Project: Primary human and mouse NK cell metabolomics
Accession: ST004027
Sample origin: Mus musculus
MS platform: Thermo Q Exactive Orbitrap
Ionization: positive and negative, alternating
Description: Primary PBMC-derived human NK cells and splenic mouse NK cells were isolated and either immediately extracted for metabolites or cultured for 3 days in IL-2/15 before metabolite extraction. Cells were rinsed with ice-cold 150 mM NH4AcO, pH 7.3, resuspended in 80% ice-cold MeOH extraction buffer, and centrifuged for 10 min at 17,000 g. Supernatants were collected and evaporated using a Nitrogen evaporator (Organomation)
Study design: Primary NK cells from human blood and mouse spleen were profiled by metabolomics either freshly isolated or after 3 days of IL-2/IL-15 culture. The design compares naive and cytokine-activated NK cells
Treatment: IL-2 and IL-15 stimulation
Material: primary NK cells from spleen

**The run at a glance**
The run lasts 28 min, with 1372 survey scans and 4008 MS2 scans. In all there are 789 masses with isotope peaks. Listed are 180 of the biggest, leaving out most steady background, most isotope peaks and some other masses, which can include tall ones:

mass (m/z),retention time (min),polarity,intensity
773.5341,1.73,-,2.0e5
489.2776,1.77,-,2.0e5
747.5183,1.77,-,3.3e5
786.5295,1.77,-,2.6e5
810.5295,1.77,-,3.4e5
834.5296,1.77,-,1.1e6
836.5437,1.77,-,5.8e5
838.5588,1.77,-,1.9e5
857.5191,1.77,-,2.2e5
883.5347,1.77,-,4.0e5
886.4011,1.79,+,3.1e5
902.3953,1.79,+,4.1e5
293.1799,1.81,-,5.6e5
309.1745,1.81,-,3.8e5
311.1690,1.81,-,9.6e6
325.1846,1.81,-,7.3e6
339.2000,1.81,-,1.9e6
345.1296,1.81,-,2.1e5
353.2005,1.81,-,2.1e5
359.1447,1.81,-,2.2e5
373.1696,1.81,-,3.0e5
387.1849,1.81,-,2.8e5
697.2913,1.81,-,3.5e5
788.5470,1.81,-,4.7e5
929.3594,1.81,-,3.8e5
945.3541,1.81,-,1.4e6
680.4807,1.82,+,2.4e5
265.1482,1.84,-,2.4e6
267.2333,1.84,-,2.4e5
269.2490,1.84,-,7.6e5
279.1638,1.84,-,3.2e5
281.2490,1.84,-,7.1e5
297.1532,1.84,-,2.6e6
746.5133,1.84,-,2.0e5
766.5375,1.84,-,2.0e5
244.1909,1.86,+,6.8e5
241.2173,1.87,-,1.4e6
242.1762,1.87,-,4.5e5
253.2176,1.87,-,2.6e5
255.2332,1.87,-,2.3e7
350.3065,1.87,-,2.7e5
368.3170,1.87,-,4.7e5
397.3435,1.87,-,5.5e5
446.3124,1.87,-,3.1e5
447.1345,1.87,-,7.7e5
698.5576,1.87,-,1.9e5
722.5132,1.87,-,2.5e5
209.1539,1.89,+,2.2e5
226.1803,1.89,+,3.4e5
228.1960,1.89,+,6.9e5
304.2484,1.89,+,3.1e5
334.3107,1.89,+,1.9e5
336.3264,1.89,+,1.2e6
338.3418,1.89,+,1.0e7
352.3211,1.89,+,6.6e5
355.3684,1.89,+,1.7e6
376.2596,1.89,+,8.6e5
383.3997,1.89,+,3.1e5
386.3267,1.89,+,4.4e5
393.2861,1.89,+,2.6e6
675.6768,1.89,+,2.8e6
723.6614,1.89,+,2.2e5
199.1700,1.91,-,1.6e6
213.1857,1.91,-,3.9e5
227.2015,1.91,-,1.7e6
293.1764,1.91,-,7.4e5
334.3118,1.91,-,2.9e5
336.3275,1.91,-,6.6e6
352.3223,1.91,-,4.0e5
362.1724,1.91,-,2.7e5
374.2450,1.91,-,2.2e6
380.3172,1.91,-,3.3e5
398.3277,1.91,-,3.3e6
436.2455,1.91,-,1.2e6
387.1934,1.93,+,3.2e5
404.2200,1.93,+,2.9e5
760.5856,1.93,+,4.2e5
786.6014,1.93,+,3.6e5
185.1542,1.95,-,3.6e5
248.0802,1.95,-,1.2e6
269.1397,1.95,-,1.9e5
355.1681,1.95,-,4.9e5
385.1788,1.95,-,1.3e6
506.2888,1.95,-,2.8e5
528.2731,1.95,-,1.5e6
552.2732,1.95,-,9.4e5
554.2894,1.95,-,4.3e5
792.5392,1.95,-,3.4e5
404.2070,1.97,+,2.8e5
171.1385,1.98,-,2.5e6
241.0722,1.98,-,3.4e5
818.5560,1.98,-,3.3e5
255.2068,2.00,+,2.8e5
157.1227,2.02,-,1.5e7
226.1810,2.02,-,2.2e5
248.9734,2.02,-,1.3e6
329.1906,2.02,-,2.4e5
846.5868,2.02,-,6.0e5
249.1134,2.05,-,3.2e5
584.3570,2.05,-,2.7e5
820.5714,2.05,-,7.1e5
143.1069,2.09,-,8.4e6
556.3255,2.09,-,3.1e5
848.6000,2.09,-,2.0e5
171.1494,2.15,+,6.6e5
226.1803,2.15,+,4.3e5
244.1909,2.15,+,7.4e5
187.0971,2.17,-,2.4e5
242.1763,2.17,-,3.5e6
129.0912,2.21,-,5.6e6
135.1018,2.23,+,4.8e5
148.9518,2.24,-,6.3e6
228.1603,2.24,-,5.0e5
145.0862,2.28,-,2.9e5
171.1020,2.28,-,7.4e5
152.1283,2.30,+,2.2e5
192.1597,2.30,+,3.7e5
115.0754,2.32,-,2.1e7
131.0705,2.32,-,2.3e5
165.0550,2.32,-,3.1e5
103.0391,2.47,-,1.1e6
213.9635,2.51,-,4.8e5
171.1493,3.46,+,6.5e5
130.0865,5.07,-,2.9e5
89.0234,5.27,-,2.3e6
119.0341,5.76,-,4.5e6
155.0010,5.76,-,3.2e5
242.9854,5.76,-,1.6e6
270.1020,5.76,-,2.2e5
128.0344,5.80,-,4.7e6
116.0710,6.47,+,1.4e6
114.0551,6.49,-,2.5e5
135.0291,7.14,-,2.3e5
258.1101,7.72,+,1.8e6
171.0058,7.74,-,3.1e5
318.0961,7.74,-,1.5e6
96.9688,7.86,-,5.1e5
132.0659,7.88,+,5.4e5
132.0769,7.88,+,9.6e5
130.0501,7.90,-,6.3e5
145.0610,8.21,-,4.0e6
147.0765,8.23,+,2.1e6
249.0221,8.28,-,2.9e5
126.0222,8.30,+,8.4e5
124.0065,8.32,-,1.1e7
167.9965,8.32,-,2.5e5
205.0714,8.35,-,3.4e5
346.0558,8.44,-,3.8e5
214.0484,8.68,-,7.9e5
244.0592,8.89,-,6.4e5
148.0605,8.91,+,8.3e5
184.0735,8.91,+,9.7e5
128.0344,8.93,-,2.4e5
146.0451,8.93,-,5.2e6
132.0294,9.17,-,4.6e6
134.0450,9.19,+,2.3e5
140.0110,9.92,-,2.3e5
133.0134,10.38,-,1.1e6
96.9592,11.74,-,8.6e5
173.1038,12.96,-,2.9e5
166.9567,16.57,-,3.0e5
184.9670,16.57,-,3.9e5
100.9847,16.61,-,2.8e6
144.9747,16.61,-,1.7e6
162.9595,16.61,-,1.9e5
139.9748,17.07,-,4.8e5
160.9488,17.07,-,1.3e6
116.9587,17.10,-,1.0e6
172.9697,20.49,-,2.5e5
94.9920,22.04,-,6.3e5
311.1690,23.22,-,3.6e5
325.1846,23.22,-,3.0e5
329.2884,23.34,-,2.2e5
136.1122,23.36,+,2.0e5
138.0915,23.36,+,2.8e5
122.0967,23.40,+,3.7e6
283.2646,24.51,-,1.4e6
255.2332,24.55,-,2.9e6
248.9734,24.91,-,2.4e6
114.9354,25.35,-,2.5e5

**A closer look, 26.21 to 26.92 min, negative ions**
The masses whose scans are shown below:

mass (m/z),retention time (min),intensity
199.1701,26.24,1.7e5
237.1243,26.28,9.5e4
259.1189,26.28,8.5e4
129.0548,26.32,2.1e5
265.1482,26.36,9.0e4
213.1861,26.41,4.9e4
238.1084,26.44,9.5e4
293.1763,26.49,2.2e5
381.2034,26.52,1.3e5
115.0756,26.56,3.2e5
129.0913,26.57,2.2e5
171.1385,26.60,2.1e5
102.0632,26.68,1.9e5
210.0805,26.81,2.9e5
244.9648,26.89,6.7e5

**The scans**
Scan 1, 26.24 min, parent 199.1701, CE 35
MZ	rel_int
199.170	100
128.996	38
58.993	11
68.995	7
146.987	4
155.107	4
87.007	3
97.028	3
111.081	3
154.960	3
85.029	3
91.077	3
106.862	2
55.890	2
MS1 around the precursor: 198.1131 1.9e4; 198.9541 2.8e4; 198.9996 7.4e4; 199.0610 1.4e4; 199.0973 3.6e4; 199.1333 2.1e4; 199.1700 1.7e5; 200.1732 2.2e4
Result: By mass alone: 91.077 C4H11O2-. The spectrum may be mixed.

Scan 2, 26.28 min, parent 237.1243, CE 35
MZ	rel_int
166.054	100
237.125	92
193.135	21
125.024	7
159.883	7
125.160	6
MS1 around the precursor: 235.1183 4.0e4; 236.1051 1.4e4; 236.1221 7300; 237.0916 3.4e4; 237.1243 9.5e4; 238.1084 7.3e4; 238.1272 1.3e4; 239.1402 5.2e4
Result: Ranked ion formulas (unconfirmed): C12H17N2O3-, score 0.83. Top candidate: [M-H]- of C12H18N2O3. If C12H17N2O3-: fragments: 193.135 C11H17N2O-, 125.024 C6H5O3-. Precursor loses CO2 to 193.135.

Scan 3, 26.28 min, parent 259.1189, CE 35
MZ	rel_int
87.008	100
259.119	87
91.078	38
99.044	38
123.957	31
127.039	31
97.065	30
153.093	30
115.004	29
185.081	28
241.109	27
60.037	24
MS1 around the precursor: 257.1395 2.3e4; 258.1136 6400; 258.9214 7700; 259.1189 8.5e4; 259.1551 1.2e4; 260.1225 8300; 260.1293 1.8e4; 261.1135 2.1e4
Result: Precursor loses H2O to 241.109, C6H10O5 to 97.065. By mass alone: 115.004 C4H3O4-, 91.078 C4H11O2-, 87.008 C3H3O3-.

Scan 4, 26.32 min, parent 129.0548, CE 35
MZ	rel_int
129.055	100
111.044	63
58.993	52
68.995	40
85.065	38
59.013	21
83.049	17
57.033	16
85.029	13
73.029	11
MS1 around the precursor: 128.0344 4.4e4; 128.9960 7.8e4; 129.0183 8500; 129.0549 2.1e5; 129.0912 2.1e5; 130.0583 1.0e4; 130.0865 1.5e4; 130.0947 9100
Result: Best ion formula, uncertain: C6H9O3-. The spectrum may be mixed.
Peak formulas, by exact mass: 129.055 precursor; 111.044 C6H7O2-; 85.065 C5H9O-; 85.029 C4H5O2-; 83.049 C5H7O-; 73.029 C3H5O2-; 59.013 C2H3O2-; 57.033 C3H5O-

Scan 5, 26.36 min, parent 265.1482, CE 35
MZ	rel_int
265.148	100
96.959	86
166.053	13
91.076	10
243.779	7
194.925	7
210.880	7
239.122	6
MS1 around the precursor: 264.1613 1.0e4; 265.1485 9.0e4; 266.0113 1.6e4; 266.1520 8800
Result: Best ion formula, uncertain: C12H25O4S-.
Peak formulas, by exact mass: 265.148 precursor; 96.959 HO4S-; 91.076 C4H11O2-
Chance of each structure for C12H26O4S [M-H]-: Dodecyl sulfate, CCCCCCCCCCCCOS(=O)(=O)O 0.50; other 0.50

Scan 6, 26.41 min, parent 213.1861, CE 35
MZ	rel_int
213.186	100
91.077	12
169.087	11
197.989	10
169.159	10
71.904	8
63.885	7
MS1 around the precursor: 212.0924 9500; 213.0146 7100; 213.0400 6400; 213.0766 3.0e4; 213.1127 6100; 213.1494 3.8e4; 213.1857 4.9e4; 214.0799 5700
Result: Best ion formula, uncertain: C13H25O2-. The spectrum may be mixed.

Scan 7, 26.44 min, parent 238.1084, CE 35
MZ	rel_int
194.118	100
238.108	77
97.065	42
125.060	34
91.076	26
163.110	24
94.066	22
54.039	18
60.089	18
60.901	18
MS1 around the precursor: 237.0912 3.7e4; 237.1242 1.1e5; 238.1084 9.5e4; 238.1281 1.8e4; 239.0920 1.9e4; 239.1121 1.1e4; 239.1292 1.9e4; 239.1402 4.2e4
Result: C12H16NO4- fits the precursor's mass; [M-H]- of C12H17NO4. Structure not assigned.
Peak formulas, by exact mass: 238.108 precursor; 194.118 C11H16NO2-; 125.060 C7H9O2-; 97.065 C6H9O-; 94.066 C6H8N-; 91.076 C4H11O2-

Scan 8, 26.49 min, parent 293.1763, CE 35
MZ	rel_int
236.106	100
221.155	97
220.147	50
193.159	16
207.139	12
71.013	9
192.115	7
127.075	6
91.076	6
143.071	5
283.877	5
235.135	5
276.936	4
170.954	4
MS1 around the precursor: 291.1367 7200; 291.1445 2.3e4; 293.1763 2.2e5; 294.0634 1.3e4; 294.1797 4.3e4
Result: [M-H]- of C17H26O4; a weak lead is CC(C)(C)C1=CC(O)(CCC(=O)O)C=C(C(C)(C)C)C1=O or something close to it.
Peak formulas, by exact mass: 235.135 C14H19O3-; 221.155 C14H21O2-; 207.139 C13H19O2-; 193.159 C13H21O-; 143.071 C7H11O3-; 127.075 C7H11O2-; 91.076 C4H11O2-; 71.013 C3H3O2-
Chance of each structure for C17H26O4 [M-H]-: CC(C)(C)C1=CC(O)(CCC(=O)O)C=C(C(C)(C)C)C1=O 0.33; 2-(3,5-ditert-butyl-4-hydroxyphenoxy)propanoic acid, CC(Oc1cc(C(C)(C)C)c(O)c(C(C)(C)C)c1)C(=O)O 0.10; other 0.57

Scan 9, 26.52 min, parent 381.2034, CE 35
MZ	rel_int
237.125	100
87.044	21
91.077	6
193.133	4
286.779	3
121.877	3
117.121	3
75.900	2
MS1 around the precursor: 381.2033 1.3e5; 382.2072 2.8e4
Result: Ranked ion formulas (unconfirmed): C19H29N2O6-, score 0.27. By mass alone: 91.077 C4H11O2-, 87.044 C4H7O2-.

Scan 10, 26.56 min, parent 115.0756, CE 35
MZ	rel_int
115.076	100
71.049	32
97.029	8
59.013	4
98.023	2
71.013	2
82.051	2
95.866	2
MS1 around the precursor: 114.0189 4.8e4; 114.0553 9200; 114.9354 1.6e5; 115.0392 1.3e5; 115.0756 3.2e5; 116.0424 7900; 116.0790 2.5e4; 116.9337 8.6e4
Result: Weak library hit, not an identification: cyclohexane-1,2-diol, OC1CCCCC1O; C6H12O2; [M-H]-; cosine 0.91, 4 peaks. Ranked ion formulas (unconfirmed): C6H11O2-, score 0.62. Top candidate: [M-H]- of C6H12O2. If C6H11O2-: peaks explained: 71.049 C4H7O-, 71.013 C3H3O2-, 59.013 C2H3O2-. Precursor loses C4H8 to 59.013.

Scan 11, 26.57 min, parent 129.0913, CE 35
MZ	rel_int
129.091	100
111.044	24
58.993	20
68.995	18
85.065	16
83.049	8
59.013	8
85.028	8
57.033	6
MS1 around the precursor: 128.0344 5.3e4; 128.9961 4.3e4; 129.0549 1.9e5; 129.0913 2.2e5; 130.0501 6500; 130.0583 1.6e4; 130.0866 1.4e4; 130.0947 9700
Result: Ion C7H13O2-, likely [M-H]- of C7H14O2; structure open. The spectrum may be mixed.

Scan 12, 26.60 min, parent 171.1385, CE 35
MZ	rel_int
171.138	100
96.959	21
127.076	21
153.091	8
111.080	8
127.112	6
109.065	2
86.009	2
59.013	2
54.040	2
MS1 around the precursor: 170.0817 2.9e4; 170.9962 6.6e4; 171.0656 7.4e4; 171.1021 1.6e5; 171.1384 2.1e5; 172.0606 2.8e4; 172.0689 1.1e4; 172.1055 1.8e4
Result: Best ion formula, uncertain: C10H19O2-. The spectrum may be mixed.
Peak formulas, by exact mass: 171.138 precursor; 127.112 C8H15O-; 127.076 C7H11O2-; 111.080 C7H11O-; 109.065 C7H9O-; 59.013 C2H3O2-

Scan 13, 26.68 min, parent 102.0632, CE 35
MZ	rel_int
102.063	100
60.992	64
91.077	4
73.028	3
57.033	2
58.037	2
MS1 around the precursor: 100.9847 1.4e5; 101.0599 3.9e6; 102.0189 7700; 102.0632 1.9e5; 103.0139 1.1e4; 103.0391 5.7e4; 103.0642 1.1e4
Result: No annotation.

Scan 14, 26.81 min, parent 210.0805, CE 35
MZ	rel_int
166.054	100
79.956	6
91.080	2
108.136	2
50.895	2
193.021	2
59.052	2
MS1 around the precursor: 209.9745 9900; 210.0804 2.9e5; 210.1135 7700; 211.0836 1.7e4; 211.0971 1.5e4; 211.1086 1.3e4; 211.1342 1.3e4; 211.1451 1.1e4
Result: Ranked ion formulas (unconfirmed): C7H16NO4S-, score 0.76. Top candidate: [M-H]- of C7H17NO4S.

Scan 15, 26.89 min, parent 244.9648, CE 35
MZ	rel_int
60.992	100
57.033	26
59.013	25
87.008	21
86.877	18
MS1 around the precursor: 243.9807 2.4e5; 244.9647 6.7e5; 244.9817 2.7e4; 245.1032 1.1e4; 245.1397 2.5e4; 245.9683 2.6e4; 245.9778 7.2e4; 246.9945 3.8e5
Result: Ranked ion formulas (unconfirmed): C4H7O8P2-, score 0.23.

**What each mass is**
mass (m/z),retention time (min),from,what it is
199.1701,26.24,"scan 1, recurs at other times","unassigned (perhaps background, or a peak's tail)"
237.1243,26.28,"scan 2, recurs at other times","unassigned (perhaps background, or a peak's tail)"
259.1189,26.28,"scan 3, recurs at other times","unassigned (perhaps background, or a peak's tail)"
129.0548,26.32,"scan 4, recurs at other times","tentatively C6H9O3- (the spectrum may be mixed) (perhaps background, or a peak's tail)"
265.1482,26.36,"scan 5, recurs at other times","tentatively C12H25O4S- (perhaps background, or a peak's tail)"
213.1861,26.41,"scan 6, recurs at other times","tentatively C13H25O2- (the spectrum may be mixed) (perhaps background, or a peak's tail)"
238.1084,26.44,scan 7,probably C12H17NO4 [M-H]-
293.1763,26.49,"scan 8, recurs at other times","tentatively CC(C)(C)C1=CC(O)(CCC(=O)O)C=C(C(C)(C)C)C1=O or an isomer, C17H26O4 [M-H]-, usually a lab contaminant (perhaps background, or a peak's tail)"
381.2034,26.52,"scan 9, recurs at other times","unassigned (perhaps background, or a peak's tail)"
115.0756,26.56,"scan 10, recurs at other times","unassigned (perhaps background, or a peak's tail)"
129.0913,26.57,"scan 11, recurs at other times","probably C7H14O2 [M-H]- (the spectrum may be mixed) (perhaps background, or a peak's tail)"
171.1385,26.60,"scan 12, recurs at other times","tentatively C10H19O2- (the spectrum may be mixed) (perhaps background, or a peak's tail)"
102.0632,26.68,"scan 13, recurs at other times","unassigned (perhaps background, or a peak's tail)"
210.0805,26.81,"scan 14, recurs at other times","unassigned (perhaps background, or a peak's tail)"
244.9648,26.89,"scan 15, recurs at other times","unassigned (perhaps background, or a peak's tail)"